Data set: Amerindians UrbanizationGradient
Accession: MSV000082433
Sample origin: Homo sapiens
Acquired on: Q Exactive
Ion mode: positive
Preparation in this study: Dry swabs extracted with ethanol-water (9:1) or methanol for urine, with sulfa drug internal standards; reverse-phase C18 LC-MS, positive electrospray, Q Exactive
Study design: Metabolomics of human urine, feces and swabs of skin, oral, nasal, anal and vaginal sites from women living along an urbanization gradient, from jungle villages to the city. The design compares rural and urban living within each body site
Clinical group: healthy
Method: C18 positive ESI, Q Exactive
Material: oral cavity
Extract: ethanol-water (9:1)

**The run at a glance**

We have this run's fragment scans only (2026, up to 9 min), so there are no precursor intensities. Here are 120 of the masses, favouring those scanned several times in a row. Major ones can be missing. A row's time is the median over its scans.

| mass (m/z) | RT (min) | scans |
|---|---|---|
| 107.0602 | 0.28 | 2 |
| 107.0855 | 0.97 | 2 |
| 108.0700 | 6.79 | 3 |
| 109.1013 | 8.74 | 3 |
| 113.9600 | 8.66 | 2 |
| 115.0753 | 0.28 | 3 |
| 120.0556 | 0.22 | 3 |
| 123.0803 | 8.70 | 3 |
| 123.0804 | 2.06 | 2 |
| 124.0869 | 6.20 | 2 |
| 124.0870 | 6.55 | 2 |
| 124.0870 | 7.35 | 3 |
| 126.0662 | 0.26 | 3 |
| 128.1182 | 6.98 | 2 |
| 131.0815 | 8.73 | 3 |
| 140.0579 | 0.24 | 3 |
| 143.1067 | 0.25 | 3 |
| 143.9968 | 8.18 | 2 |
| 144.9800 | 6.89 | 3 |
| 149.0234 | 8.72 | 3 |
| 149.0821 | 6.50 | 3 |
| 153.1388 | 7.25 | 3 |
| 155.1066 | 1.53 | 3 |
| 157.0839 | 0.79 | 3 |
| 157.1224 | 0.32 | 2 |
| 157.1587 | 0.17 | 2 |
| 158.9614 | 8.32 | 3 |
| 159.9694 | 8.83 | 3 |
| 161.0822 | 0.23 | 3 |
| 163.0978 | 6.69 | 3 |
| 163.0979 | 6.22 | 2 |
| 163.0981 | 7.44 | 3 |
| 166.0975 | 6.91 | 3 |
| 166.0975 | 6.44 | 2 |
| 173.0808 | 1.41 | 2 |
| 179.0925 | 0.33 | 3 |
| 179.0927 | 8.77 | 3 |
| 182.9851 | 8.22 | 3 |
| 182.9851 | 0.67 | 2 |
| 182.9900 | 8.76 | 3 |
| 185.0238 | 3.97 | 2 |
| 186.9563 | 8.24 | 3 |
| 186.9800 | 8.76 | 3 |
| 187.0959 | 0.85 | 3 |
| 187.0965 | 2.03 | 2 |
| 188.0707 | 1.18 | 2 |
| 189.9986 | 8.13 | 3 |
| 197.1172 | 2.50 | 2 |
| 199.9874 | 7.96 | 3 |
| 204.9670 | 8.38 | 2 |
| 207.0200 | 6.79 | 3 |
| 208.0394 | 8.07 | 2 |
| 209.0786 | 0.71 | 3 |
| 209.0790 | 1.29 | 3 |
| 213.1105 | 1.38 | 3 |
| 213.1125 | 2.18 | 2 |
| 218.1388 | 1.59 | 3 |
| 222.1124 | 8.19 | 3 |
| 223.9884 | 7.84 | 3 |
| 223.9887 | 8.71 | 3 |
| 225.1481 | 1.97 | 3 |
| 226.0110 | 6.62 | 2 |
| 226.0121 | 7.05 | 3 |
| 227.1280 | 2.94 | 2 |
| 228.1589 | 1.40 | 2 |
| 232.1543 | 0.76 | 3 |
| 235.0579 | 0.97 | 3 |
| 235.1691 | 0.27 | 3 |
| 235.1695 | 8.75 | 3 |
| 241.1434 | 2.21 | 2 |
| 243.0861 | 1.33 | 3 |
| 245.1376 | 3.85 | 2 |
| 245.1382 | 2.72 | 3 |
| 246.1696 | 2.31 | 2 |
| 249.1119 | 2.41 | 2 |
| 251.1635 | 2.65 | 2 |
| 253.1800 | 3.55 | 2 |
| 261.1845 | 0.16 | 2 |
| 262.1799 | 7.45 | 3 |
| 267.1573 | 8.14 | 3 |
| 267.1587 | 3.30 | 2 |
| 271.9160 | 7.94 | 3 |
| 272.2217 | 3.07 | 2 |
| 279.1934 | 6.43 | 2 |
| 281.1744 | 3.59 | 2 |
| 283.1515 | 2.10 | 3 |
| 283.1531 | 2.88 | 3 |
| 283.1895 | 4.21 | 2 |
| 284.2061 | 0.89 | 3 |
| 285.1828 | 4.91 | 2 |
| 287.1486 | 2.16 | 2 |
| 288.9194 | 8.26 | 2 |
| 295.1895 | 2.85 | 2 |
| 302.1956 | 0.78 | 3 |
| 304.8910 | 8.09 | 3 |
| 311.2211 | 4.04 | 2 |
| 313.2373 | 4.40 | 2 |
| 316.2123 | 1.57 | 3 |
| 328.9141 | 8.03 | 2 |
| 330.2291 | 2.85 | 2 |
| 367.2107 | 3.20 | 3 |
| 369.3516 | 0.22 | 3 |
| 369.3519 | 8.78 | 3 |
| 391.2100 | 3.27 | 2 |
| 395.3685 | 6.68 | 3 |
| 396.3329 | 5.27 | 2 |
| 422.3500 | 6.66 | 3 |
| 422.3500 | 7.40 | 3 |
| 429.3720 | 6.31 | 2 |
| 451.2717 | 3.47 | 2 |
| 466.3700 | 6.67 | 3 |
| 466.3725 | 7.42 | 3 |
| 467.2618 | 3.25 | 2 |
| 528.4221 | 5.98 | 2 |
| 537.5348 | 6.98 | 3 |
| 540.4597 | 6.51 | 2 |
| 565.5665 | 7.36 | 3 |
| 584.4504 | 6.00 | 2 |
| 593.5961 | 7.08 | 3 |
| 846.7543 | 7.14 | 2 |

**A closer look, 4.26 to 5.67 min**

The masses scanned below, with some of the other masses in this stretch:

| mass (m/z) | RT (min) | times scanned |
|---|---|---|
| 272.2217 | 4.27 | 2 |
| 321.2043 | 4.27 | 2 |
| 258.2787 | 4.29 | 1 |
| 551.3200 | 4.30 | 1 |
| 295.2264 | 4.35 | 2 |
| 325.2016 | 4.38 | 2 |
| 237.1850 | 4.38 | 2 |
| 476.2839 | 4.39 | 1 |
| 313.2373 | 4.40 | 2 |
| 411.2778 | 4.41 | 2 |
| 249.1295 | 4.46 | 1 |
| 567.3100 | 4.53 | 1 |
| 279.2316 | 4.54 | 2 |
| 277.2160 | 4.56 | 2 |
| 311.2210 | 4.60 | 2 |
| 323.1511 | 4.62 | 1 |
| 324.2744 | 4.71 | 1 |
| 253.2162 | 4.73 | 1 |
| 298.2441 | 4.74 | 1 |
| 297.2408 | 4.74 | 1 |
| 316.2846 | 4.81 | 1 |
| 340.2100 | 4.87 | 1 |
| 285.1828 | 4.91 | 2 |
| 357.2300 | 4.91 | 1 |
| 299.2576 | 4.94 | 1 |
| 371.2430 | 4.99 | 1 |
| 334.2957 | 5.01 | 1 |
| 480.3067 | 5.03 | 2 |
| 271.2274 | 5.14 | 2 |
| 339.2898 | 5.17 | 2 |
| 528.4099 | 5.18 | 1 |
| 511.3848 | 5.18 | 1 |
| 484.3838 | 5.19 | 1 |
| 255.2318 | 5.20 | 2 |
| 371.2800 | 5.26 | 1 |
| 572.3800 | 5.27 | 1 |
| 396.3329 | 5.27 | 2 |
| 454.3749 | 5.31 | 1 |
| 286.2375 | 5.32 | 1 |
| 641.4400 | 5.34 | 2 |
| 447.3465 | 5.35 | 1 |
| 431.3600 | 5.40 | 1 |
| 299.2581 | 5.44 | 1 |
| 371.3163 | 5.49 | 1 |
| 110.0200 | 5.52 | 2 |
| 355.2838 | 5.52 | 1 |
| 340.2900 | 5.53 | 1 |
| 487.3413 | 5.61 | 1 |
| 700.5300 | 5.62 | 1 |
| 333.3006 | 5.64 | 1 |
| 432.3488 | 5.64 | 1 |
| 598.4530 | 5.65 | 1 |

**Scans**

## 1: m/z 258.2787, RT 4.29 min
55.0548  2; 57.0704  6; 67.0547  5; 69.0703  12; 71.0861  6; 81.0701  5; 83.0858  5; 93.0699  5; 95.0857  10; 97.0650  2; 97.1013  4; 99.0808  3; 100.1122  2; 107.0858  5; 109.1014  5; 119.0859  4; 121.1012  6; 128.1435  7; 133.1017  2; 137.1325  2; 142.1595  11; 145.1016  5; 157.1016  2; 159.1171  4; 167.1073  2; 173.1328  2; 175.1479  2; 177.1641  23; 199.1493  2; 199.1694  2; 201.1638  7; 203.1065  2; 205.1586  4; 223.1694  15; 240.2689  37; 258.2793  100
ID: Best ion formula, uncertain: C16H36NO+.
Peak formulas, by exact mass:
- m/z 258.2793 precursor
- m/z 240.2689 C16H34N+ (loss of H2O)
- m/z 142.1595 C9H20N+
- m/z 137.1325 C10H17+
- m/z 128.1435 C8H18N+
- m/z 109.1014 C8H13+
- m/z 100.1122 C6H14N+
- m/z 99.0808 C6H11O+
- m/z 97.1013 C7H13+
- m/z 95.0857 C7H11+
- m/z 83.0858 C6H11+
- m/z 81.0701 C6H9+
- m/z 71.0861 C5H11+
- m/z 69.0703 C5H9+
- m/z 67.0547 C5H7+
- m/z 57.0704 C4H9+
- m/z 55.0548 C4H7+

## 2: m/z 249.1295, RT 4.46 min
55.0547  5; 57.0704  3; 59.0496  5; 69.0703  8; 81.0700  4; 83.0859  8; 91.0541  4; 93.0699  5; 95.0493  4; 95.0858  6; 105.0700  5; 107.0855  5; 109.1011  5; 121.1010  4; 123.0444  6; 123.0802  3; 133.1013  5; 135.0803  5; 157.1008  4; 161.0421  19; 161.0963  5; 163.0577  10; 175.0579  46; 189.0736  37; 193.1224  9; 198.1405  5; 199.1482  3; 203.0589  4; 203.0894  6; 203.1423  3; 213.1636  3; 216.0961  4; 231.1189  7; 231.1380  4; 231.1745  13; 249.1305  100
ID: Best ion formula, uncertain: C15H21OS+.
Peak formulas, by exact mass:
- m/z 249.1305 precursor
- m/z 203.1423 C14H19O+ (loss of CH2S)
- m/z 203.0894 C13H15S+ (loss of C2H6O)
- m/z 199.1482 C15H19+ (loss of H2OS)
- m/z 198.1405 C15H18+•
- m/z 189.0736 C12H13S+ (loss of C3H8O)
- m/z 175.0579 C11H11S+ (loss of C4H10O)
- m/z 163.0577 C10H11S+ (loss of C5H10O)
- m/z 161.0963 C11H13O+ (loss of C4H8S)
- m/z 161.0421 C10H9S+ (loss of C5H12O)
- m/z 157.1008 C12H13+ (loss of C3H8OS)
- m/z 135.0803 C9H11O+
- m/z 109.1011 C8H13+
- m/z 107.0855 C8H11+
- m/z 105.0700 C8H9+
- m/z 95.0858 C7H11+
- m/z 95.0493 C6H7O+
- m/z 93.0699 C7H9+
- m/z 91.0541 C7H7+
- m/z 83.0859 C6H11+
- m/z 81.0700 C6H9+
- m/z 69.0703 C5H9+
- m/z 59.0496 C3H7O+
- m/z 57.0704 C4H9+
- m/z 55.0547 C4H7+

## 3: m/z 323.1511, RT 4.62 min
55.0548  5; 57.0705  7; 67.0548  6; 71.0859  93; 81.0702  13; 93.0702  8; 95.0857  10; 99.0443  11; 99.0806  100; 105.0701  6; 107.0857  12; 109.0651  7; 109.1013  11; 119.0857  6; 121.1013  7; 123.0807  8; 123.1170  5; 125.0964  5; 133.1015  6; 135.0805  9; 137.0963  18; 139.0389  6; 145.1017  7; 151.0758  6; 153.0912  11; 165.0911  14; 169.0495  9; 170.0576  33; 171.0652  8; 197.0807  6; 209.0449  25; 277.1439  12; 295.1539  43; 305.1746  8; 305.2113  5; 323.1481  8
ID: Ion formula C17H23O6+; adduct and structure open.
Peak formulas, by exact mass:
- m/z 323.1481 precursor
- m/z 295.1539 C16H23O5+ (loss of CO)
- m/z 277.1439 C16H21O4+ (loss of CH2O2)
- m/z 209.0449 C10H9O5+
- m/z 197.0807 C10H13O4+
- m/z 171.0652 C8H11O4+
- m/z 170.0576 C8H10O4+•
- m/z 169.0495 C8H9O4+
- m/z 165.0911 C10H13O2+
- m/z 153.0912 C9H13O2+
- m/z 151.0758 C9H11O2+
- m/z 145.1017 C11H13+
- m/z 139.0389 C7H7O3+
- m/z 137.0963 C9H13O+
- m/z 135.0805 C9H11O+
- m/z 123.1170 C9H15+
- m/z 119.0857 C9H11+
- m/z 109.1013 C8H13+
- m/z 109.0651 C7H9O+
- m/z 107.0857 C8H11+
- m/z 105.0701 C8H9+
- m/z 99.0806 C6H11O+
- m/z 99.0443 C5H7O2+
- m/z 95.0857 C7H11+
- m/z 93.0702 C7H9+
- m/z 81.0702 C6H9+
- m/z 71.0859 C5H11+
- m/z 67.0548 C5H7+
- m/z 57.0705 C4H9+
- m/z 55.0548 C4H7+

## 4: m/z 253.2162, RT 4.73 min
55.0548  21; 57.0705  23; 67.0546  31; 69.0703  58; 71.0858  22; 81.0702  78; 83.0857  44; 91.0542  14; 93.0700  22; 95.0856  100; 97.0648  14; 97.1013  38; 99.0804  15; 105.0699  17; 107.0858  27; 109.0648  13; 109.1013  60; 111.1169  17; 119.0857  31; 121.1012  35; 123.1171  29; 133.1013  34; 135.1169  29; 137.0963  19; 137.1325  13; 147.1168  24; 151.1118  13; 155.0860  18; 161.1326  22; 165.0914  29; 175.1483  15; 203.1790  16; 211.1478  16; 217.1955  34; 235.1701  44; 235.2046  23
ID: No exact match. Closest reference: FA 18:1 ([M+H]+ 283.2632), shifted by -30.0470 (-C2H6). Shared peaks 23, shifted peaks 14. Formula C16H28O2, [M+H]+. The scaffold is a hypothesis.
Peak formulas, by exact mass:
- m/z 235.2046 C16H27O+ (loss of H2O)
- m/z 217.1955 C16H25+ (loss of 2 H2O)
- m/z 175.1483 C13H19+
- m/z 137.1325 C10H17+
- m/z 137.0963 C9H13O+
- m/z 135.1169 C10H15+
- m/z 123.1171 C9H15+
- m/z 119.0857 C9H11+
- m/z 111.1169 C8H15+
- m/z 109.1013 C8H13+
- m/z 109.0648 C7H9O+
- m/z 107.0858 C8H11+
- m/z 105.0699 C8H9+
- m/z 99.0804 C6H11O+
- m/z 97.1013 C7H13+
- m/z 97.0648 C6H9O+
- m/z 95.0856 C7H11+
- m/z 93.0700 C7H9+
- m/z 91.0542 C7H7+
- m/z 83.0857 C6H11+
- m/z 81.0702 C6H9+
- m/z 71.0858 C5H11+
- m/z 69.0703 C5H9+
- m/z 67.0546 C5H7+
- m/z 57.0705 C4H9+
- m/z 55.0548 C4H7+

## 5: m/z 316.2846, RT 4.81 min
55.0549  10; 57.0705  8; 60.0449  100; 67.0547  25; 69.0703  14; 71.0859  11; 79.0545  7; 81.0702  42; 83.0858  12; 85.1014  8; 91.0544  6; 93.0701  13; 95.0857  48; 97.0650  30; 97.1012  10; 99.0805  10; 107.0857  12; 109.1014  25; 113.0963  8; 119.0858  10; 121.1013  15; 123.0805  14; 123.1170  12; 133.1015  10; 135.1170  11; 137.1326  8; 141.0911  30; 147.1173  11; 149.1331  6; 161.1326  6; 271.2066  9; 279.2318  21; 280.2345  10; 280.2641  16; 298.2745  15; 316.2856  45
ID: Ion C18H38NO3+, likely [M+H]+ of C18H37NO3; structure open.
Peak formulas, by exact mass:
- m/z 316.2856 precursor
- m/z 298.2745 C18H36NO2+ (loss of H2O)
- m/z 280.2641 C18H34NO+ (loss of 2 H2O)
- m/z 161.1326 C12H17+
- m/z 149.1331 C11H17+
- m/z 147.1173 C11H15+
- m/z 141.0911 C8H13O2+
- m/z 137.1326 C10H17+
- m/z 135.1170 C10H15+
- m/z 123.1170 C9H15+
- m/z 119.0858 C9H11+
- m/z 113.0963 C7H13O+
- m/z 109.1014 C8H13+
- m/z 107.0857 C8H11+
- m/z 99.0805 C6H11O+
- m/z 97.1012 C7H13+
- m/z 97.0650 C6H9O+
- m/z 95.0857 C7H11+
- m/z 93.0701 C7H9+
- m/z 91.0544 C7H7+
- m/z 85.1014 C6H13+
- m/z 83.0858 C6H11+
- m/z 81.0702 C6H9+
- m/z 79.0545 C6H7+
- m/z 71.0859 C5H11+
- m/z 69.0703 C5H9+
- m/z 67.0547 C5H7+
- m/z 60.0449 C2H6NO+
- m/z 57.0705 C4H9+
- m/z 55.0549 C4H7+

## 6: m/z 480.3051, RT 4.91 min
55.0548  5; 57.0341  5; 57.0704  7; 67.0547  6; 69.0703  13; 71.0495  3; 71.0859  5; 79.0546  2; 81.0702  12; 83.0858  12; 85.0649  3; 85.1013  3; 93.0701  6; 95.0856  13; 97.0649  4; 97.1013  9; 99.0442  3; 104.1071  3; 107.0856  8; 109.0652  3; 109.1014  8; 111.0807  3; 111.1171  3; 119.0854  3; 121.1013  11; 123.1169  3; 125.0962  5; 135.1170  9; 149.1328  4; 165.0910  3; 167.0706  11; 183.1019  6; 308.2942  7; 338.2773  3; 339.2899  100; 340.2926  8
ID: Ion formula C23H47NO7P+; adduct and structure open. Class: Glycerophospholipids.
Peak formulas, by exact mass:
- m/z 339.2899 C21H39O3+
- m/z 308.2942 C20H38NO+
- m/z 183.1019 C10H15O3+
- m/z 167.0706 C9H11O3+
- m/z 135.1170 C10H15+
- m/z 109.1014 C8H13+
- m/z 107.0856 C8H11+
- m/z 97.1013 C7H13+
- m/z 95.0856 C7H11+
- m/z 93.0701 C7H9+
- m/z 83.0858 C6H11+
- m/z 81.0702 C6H9+
- m/z 71.0859 C5H11+
- m/z 69.0703 C5H9+
- m/z 67.0547 C5H7+
- m/z 57.0704 C4H9+
- m/z 57.0341 C3H5O+
- m/z 55.0548 C4H7+

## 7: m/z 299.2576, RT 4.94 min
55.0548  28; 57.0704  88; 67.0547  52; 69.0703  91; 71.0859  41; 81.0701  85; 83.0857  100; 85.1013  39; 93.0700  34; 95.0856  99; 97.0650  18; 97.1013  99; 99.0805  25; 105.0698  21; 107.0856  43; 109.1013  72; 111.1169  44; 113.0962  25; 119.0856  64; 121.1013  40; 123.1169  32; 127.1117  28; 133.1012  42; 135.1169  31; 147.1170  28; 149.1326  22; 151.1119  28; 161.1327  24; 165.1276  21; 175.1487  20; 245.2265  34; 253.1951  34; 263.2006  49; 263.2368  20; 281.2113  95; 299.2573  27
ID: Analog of FA 18:1; mass difference +15.9949, +O. 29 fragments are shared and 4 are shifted. Formula C18H34O3, [M+H]+. Suggests an extra oxygen (hydroxylated or oxidized form). Treat the relationship as a lead only.
Peak formulas, by exact mass:
- m/z 299.2573 precursor
- m/z 263.2368 C18H31O+ (loss of 2 H2O)
- m/z 151.1119 C10H15O+
- m/z 149.1326 C11H17+
- m/z 135.1169 C10H15+
- m/z 127.1117 C8H15O+
- m/z 123.1169 C9H15+
- m/z 119.0856 C9H11+
- m/z 113.0962 C7H13O+
- m/z 111.1169 C8H15+
- m/z 109.1013 C8H13+
- m/z 107.0856 C8H11+
- m/z 99.0805 C6H11O+
- m/z 97.1013 C7H13+
- m/z 97.0650 C6H9O+
- m/z 95.0856 C7H11+
- m/z 93.0700 C7H9+
- m/z 85.1013 C6H13+
- m/z 83.0857 C6H11+
- m/z 81.0701 C6H9+
- m/z 71.0859 C5H11+
- m/z 69.0703 C5H9+
- m/z 67.0547 C5H7+
- m/z 57.0704 C4H9+
- m/z 55.0548 C4H7+

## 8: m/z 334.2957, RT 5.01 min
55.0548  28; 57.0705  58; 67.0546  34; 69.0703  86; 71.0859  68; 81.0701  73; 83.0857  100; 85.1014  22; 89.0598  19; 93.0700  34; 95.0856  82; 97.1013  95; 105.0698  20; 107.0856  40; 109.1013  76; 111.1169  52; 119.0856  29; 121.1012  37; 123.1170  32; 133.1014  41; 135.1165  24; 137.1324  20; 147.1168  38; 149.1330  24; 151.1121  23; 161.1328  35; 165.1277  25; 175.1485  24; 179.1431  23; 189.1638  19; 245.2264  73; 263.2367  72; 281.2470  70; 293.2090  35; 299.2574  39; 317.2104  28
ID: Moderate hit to 9,10-Dihydroxystearic acid, C(CCCCCC)CC(O)C(O)CCCCCCCC(=O)O; C18H36O4 as [M+NH4]+. The formula is firmer than the structure. Branching and double-bond position are not determined by this spectrum. Class: Fatty Acyls.
Peak formulas, by exact mass:
- m/z 299.2574 C18H35O3+ (loss of H2O + NH3)
- m/z 281.2470 C18H33O2+ (loss of 2 H2O + NH3)
- m/z 263.2367 C18H31O+
- m/z 245.2264 C18H29+
- m/z 109.1013 C8H13+
- m/z 97.1013 C7H13+
- m/z 95.0856 C7H11+
- m/z 83.0857 C6H11+
- m/z 81.0701 C6H9+
- m/z 71.0859 C5H11+
- m/z 69.0703 C5H9+
- m/z 67.0546 C5H7+
- m/z 57.0705 C4H9+
- m/z 55.0548 C4H7+

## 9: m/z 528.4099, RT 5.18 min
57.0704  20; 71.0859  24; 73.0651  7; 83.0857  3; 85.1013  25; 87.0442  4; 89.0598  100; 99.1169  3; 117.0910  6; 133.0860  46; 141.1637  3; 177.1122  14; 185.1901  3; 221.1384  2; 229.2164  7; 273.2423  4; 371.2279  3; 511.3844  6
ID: Likely CCCCCCCCCCOCCOCCOCCOCCOCCOCCOCCOCCO or a close isomer (C26H54O9, [M+NH4]+). Class: Organooxygen compounds.
Peak formulas, by exact mass:
- m/z 511.3844 C26H55O9+ (loss of NH3)
- m/z 229.2164 C14H29O2+
- m/z 177.1122 C8H17O4+
- m/z 117.0910 C6H13O2+
- m/z 89.0598 C4H9O2+
- m/z 87.0442 C4H7O2+
- m/z 85.1013 C6H13+
- m/z 73.0651 C4H9O+
- m/z 71.0859 C5H11+
- m/z 57.0704 C4H9+

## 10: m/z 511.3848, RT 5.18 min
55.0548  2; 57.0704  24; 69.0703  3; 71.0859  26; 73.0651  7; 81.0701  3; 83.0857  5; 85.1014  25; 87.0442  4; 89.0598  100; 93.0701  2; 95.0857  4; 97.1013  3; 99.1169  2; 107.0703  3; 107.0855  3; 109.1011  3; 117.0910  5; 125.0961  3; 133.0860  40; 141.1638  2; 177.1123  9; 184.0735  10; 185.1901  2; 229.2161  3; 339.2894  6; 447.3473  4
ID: Elutes with scan 9, and together they fit one molecule, C26H54O9, as [M+NH4]+ there and [M+H]+ here. That would make the ion C26H55O9+.
Peak formulas, by exact mass:
- m/z 177.1123 C8H17O4+
- m/z 117.0910 C6H13O2+
- m/z 89.0598 C4H9O2+
- m/z 87.0442 C4H7O2+
- m/z 85.1014 C6H13+
- m/z 83.0857 C6H11+
- m/z 73.0651 C4H9O+
- m/z 71.0859 C5H11+
- m/z 57.0704 C4H9+
Possible structures for C26H54O9 [M+H]+ (probability):
- CCCCCCCCCCOCCOCCOCCOCCOCCOCCOCCOCCO: 0.43
- not listed: 0.57

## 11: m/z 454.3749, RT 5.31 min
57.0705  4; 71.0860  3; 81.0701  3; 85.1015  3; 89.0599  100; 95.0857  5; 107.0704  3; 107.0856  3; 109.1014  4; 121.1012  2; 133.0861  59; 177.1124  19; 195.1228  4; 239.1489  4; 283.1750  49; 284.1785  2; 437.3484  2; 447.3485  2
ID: Ion C23H52NO7+, likely [M+NH4]+ of C23H48O7; structure open.
Peak formulas, by exact mass:
- m/z 283.1750 C12H27O7+
- m/z 195.1228 C8H19O5+
- m/z 177.1124 C8H17O4+
- m/z 95.0857 C7H11+
- m/z 89.0599 C4H9O2+
Possible structures for C23H48O7 [M+NH4]+ (probability):
- CCCCCCCCCCCOCCOCCOCCOCCOCCOCCO: 0.13
- CCCCCCCCCC(C)OCCOCCOCCOCCOCCOCCO (in silico): 0.11
- CCCCCCC(CCCC)OCCOCCOCCOCCOCCOCCO: 0.03
- CCCCCCCCC(CC)OCCOCCOCCOCCOCCOCCO (in silico): 0.03
- not listed: 0.70

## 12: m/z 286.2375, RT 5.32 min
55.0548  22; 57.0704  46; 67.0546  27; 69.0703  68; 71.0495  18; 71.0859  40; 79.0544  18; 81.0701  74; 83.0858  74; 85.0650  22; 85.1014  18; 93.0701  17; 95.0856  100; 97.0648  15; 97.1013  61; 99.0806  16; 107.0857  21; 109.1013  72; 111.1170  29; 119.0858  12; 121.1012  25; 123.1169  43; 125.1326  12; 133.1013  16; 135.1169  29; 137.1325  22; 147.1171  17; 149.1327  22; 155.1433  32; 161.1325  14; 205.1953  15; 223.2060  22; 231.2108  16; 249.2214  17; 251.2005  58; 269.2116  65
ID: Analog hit: Neodihydroprotolichesterinic acid | CC1C(=O)OC(CCCCCCCCCC(C)(C)C)C1C(=O)O | [M+NH4]+ | delta -58.0419 | -C3H6O. (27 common, 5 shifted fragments) So [M+NH4]+ of C16H28O3. The link is tentative.
Peak formulas, by exact mass:
- m/z 269.2116 C16H29O3+ (loss of NH3)
- m/z 251.2005 C16H27O2+ (loss of H2O + NH3)
- m/z 223.2060 C15H27O+ (loss of CH5NO2)
- m/z 205.1953 C15H25+
- m/z 149.1327 C11H17+
- m/z 147.1171 C11H15+
- m/z 137.1325 C10H17+
- m/z 135.1169 C10H15+
- m/z 123.1169 C9H15+
- m/z 119.0858 C9H11+
- m/z 111.1170 C8H15+
- m/z 109.1013 C8H13+
- m/z 107.0857 C8H11+
- m/z 97.1013 C7H13+
- m/z 95.0856 C7H11+
- m/z 93.0701 C7H9+
- m/z 85.1014 C6H13+
- m/z 83.0858 C6H11+
- m/z 81.0701 C6H9+
- m/z 79.0544 C6H7+
- m/z 71.0859 C5H11+
- m/z 69.0703 C5H9+
- m/z 67.0546 C5H7+
- m/z 57.0704 C4H9+
- m/z 55.0548 C4H7+

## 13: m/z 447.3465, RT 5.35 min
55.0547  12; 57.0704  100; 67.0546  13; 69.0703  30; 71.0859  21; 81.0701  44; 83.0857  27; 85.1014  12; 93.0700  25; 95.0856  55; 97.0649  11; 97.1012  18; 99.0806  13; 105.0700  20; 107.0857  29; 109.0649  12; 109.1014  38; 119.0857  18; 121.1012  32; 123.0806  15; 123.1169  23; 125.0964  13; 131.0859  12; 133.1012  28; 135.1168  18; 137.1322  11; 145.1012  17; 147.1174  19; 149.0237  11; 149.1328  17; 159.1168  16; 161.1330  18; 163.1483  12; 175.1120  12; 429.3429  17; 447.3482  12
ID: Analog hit: Ergosterol peroxide | CC(C)C(C)C=CC(C)C1CCC2C1(C)CCC1C23C=CC2(CC(O)CCC12C)OO3 | [M+H]+ | delta +18.0106 | +H2O. (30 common, 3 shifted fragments) That gives C28H47O4+. The scaffold is a hypothesis.
Peak formulas, by exact mass:
- m/z 447.3482 precursor
- m/z 175.1120 C12H15O+
- m/z 163.1483 C12H19+
- m/z 161.1330 C12H17+
- m/z 159.1168 C12H15+
- m/z 149.1328 C11H17+
- m/z 147.1174 C11H15+
- m/z 145.1012 C11H13+
- m/z 137.1322 C10H17+
- m/z 135.1168 C10H15+
- m/z 131.0859 C10H11+
- m/z 123.1169 C9H15+
- m/z 119.0857 C9H11+
- m/z 109.1014 C8H13+
- m/z 107.0857 C8H11+
- m/z 105.0700 C8H9+
- m/z 99.0806 C6H11O+
- m/z 97.1012 C7H13+
- m/z 97.0649 C6H9O+
- m/z 95.0856 C7H11+
- m/z 93.0700 C7H9+
- m/z 83.0857 C6H11+
- m/z 81.0701 C6H9+
- m/z 69.0703 C5H9+
- m/z 67.0546 C5H7+
- m/z 57.0704 C4H9+
- m/z 55.0547 C4H7+

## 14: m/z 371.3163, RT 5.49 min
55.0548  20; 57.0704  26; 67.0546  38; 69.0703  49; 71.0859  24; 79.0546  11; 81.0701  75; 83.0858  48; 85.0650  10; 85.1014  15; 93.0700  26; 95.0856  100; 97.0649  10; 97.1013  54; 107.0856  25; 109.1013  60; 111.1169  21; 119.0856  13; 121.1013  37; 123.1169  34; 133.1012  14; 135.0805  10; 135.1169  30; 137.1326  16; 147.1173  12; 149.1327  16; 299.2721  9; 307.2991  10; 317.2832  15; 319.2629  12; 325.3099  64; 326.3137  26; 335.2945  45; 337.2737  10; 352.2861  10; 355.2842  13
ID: Level 3: related to FA 22:1, with +O2 (+31.9898 Da). (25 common, 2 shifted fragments) Likely C22H42O4, observed as [M+H]+. Most simply two more oxygens, position undetermined. Treat the relationship as a lead only.
Peak formulas, by exact mass:
- m/z 335.2945 C22H39O2+ (loss of 2 H2O)
- m/z 149.1327 C11H17+
- m/z 137.1326 C10H17+
- m/z 135.1169 C10H15+
- m/z 123.1169 C9H15+
- m/z 111.1169 C8H15+
- m/z 109.1013 C8H13+
- m/z 107.0856 C8H11+
- m/z 97.1013 C7H13+
- m/z 97.0649 C6H9O+
- m/z 95.0856 C7H11+
- m/z 93.0700 C7H9+
- m/z 85.1014 C6H13+
- m/z 85.0650 C5H9O+
- m/z 83.0858 C6H11+
- m/z 81.0701 C6H9+
- m/z 79.0546 C6H7+
- m/z 71.0859 C5H11+
- m/z 69.0703 C5H9+
- m/z 67.0546 C5H7+
- m/z 57.0704 C4H9+
- m/z 55.0548 C4H7+

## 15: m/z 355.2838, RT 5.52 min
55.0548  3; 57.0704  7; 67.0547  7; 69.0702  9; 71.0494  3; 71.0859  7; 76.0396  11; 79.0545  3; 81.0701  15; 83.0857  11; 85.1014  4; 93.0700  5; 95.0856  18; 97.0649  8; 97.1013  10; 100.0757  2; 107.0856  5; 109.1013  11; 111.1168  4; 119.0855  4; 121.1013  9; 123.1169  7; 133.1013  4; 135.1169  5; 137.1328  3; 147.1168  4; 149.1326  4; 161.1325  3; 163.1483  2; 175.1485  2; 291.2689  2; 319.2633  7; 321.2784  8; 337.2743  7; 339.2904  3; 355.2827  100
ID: Ion formula C21H39O4+; adduct and structure open.
Peak formulas, by exact mass:
- m/z 355.2827 precursor
- m/z 337.2743 C21H37O3+ (loss of H2O)
- m/z 319.2633 C21H35O2+ (loss of 2 H2O)
- m/z 291.2689 C20H35O+ (loss of CH2O2 + H2O)
- m/z 175.1485 C13H19+
- m/z 163.1483 C12H19+
- m/z 161.1325 C12H17+
- m/z 149.1326 C11H17+
- m/z 147.1168 C11H15+
- m/z 137.1328 C10H17+
- m/z 135.1169 C10H15+
- m/z 123.1169 C9H15+
- m/z 119.0855 C9H11+
- m/z 111.1168 C8H15+
- m/z 109.1013 C8H13+
- m/z 107.0856 C8H11+
- m/z 97.1013 C7H13+
- m/z 97.0649 C6H9O+
- m/z 95.0856 C7H11+
- m/z 93.0700 C7H9+
- m/z 85.1014 C6H13+
- m/z 83.0857 C6H11+
- m/z 81.0701 C6H9+
- m/z 79.0545 C6H7+
- m/z 71.0859 C5H11+
- m/z 71.0494 C4H7O+
- m/z 69.0702 C5H9+
- m/z 67.0547 C5H7+
- m/z 57.0704 C4H9+
- m/z 55.0548 C4H7+

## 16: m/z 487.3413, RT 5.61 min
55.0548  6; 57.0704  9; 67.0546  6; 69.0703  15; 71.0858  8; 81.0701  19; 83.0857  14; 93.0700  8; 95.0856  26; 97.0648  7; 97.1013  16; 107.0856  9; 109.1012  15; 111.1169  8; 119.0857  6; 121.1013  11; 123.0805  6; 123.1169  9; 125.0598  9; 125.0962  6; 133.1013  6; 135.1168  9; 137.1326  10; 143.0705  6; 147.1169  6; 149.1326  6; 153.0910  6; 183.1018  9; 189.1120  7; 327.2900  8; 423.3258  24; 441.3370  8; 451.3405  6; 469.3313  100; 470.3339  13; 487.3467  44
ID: Best ion formula, uncertain: C30H47O5+. Another ion of the same compound would help confirm this.
Peak formulas, by exact mass:
- m/z 487.3467 precursor
- m/z 469.3313 C30H45O4+ (loss of H2O)
- m/z 441.3370 C29H45O3+ (loss of CH2O2)
- m/z 423.3258 C29H43O2+ (loss of CH2O2 + H2O)
- m/z 327.2900 C20H39O3+
- m/z 189.1120 C9H17O4+
- m/z 183.1018 C10H15O3+
- m/z 153.0910 C9H13O2+
- m/z 149.1326 C11H17+
- m/z 147.1169 C11H15+
- m/z 143.0705 C7H11O3+
- m/z 137.1326 C10H17+
- m/z 135.1168 C10H15+
- m/z 125.0598 C7H9O2+
- m/z 123.1169 C9H15+
- m/z 119.0857 C9H11+
- m/z 111.1169 C8H15+
- m/z 109.1012 C8H13+
- m/z 107.0856 C8H11+
- m/z 97.1013 C7H13+
- m/z 97.0648 C6H9O+
- m/z 95.0856 C7H11+
- m/z 93.0700 C7H9+
- m/z 83.0857 C6H11+
- m/z 81.0701 C6H9+
- m/z 71.0858 C5H11+
- m/z 69.0703 C5H9+
- m/z 67.0546 C5H7+
- m/z 57.0704 C4H9+
- m/z 55.0548 C4H7+

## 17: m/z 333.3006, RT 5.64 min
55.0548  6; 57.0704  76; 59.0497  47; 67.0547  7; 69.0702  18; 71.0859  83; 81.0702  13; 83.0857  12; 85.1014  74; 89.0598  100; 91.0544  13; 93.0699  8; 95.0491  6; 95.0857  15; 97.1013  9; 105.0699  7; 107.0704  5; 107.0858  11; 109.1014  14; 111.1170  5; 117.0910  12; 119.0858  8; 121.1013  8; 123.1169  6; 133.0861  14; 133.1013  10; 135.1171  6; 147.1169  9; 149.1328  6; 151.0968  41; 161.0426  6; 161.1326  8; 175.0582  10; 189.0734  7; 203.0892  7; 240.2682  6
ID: [M+H]+ of C19H40O4; a weak lead is 2-[2-(2-tridecoxyethoxy)ethoxy]ethanol, CCCCCCCCCCCCCOCCOCCOCCO or something close to it. Class: Organooxygen compounds.
Peak formulas, by exact mass:
- m/z 161.1326 C12H17+
- m/z 151.0968 C6H15O4+
- m/z 149.1328 C11H17+
- m/z 147.1169 C11H15+
- m/z 135.1171 C10H15+
- m/z 123.1169 C9H15+
- m/z 119.0858 C9H11+
- m/z 117.0910 C6H13O2+
- m/z 111.1170 C8H15+
- m/z 109.1014 C8H13+
- m/z 107.0858 C8H11+
- m/z 107.0704 C4H11O3+
- m/z 105.0699 C8H9+
- m/z 97.1013 C7H13+
- m/z 95.0857 C7H11+
- m/z 95.0491 C6H7O+
- m/z 93.0699 C7H9+
- m/z 91.0544 C7H7+
- m/z 85.1014 C6H13+
- m/z 83.0857 C6H11+
- m/z 81.0702 C6H9+
- m/z 71.0859 C5H11+
- m/z 69.0702 C5H9+
- m/z 67.0547 C5H7+
- m/z 59.0497 C3H7O+
- m/z 57.0704 C4H9+
- m/z 55.0548 C4H7+

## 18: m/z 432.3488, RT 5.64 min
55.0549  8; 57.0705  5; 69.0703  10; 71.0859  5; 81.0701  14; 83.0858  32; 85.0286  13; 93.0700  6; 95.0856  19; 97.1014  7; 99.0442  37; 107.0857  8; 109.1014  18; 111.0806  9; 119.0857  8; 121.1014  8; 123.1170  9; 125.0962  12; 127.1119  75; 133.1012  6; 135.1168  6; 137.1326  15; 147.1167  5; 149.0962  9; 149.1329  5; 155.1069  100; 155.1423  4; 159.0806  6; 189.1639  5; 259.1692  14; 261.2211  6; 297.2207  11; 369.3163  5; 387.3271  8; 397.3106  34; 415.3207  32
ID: Neutral losses: H2O + NH3 to 397.3106. Tentative formulas, best first: C27H46NO3+ 0.70. If C27H46NO3+: fragments: 415.3207 C27H43O3+, 397.3106 C27H41O2+, 387.3271 C26H43O2+, 369.3163 C26H41O+, 261.2211 C18H29O+, 259.1692 C17H23O2+, 189.1639 C14H21+, 159.0806 C11H11O+, 155.1423 C10H19O+, 155.1069 C9H15O2+, 149.1329 C11H17+, 149.0962 C10H13O+, 147.1167 C11H15+, 137.1326 C10H17+, 135.1168 C10H15+, 127.1119 C8H15O+, 123.1170 C9H15+, 119.0857 C9H11+, 111.0806 C7H11O+, 109.1014 C8H13+, 107.0857 C8H11+, 99.0442 C5H7O2+, 97.1014 C7H13+, 95.0856 C7H11+, 93.0700 C7H9+, 85.0286 C4H5O2+, 83.0858 C6H11+, 81.0701 C6H9+, 71.0859 C5H11+, 69.0703 C5H9+, 57.0705 C4H9+, 55.0549 C4H7+.

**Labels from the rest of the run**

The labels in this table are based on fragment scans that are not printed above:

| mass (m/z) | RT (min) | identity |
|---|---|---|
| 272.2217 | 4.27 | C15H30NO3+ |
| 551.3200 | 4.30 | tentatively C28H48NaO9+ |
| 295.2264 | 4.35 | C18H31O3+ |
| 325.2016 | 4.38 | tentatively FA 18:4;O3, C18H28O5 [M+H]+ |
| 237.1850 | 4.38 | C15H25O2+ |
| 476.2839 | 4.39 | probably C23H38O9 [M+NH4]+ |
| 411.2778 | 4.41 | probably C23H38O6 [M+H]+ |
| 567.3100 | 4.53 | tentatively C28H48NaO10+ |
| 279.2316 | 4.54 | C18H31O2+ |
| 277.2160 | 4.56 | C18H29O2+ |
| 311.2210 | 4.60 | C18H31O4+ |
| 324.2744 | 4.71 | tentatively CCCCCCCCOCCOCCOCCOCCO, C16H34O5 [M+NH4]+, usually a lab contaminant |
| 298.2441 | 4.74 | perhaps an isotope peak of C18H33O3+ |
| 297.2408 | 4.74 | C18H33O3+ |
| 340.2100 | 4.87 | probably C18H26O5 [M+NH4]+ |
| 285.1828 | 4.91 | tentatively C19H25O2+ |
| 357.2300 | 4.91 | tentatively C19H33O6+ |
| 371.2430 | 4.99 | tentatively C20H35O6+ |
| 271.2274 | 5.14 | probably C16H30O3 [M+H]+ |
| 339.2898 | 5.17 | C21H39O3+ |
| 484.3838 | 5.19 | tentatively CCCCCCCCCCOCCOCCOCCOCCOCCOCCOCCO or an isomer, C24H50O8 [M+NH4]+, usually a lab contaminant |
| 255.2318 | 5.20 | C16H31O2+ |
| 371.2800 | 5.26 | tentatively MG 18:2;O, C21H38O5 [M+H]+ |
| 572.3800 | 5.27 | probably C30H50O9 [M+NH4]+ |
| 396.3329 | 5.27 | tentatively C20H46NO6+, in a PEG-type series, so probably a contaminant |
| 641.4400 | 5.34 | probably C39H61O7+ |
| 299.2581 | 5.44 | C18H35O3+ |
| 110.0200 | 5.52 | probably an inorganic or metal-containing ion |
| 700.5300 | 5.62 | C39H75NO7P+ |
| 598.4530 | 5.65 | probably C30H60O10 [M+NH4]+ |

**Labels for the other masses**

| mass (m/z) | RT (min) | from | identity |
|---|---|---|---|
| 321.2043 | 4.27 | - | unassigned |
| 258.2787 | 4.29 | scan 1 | tentatively C16H36NO+ |
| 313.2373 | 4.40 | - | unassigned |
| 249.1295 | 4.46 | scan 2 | tentatively C15H21OS+ |
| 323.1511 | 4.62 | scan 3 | C17H23O6+ |
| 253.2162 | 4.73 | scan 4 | probably C16H28O2 [M+H]+ |
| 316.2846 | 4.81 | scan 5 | probably C18H37NO3 [M+H]+ |
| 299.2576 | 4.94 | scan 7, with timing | probably [M+H-H2O]+ of the molecule that gives 334.2957 (tentatively 9,10-Dihydroxystearic acid or an isomer) |
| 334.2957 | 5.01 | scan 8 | tentatively 9,10-Dihydroxystearic acid or an isomer, C18H36O4 [M+NH4]+ |
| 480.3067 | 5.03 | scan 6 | C23H47NO7P+ |
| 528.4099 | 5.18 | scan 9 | likely CCCCCCCCCCOCCOCCOCCOCCOCCOCCOCCOCCO or an isomer, C26H54O9 [M+NH4]+, usually a lab contaminant |
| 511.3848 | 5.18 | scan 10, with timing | probably [M+H]+ of the molecule that gives 528.4099 (likely CCCCCCCCCCOCCOCCOCCOCCOCCOCCOCCOCCO or an isomer), usually a lab contaminant |
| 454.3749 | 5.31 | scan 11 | probably C23H48O7 [M+NH4]+, in a PEG-type series, so probably a contaminant |
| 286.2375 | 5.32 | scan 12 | probably C16H28O3 [M+NH4]+ |
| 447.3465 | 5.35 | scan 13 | C28H47O4+ |
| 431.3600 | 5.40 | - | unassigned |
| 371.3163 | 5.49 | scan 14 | probably C22H42O4 [M+H]+ |
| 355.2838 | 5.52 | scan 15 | C21H39O4+ |
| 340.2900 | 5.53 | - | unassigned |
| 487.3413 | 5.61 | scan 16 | tentatively C30H47O5+ |
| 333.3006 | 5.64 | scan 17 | tentatively 2-[2-(2-tridecoxyethoxy)ethoxy]ethanol or an isomer, C19H40O4 [M+H]+, usually a lab contaminant |
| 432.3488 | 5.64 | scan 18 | unassigned |

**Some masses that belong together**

- At 5.01 min, 2 masses probably come from one molecule, tentatively 9,10-Dihydroxystearic acid or an isomer (C18H36O4): 334.2957 [M+NH4]+ and 299.2576 [M+H-H2O]+.
- At 5.18 min, 2 masses probably come from one molecule, likely CCCCCCCCCCOCCOCCOCCOCCOCCOCCOCCOCCO or an isomer (C26H54O9), usually a lab contaminant: 528.4099 [M+NH4]+ and 511.3848 [M+H]+.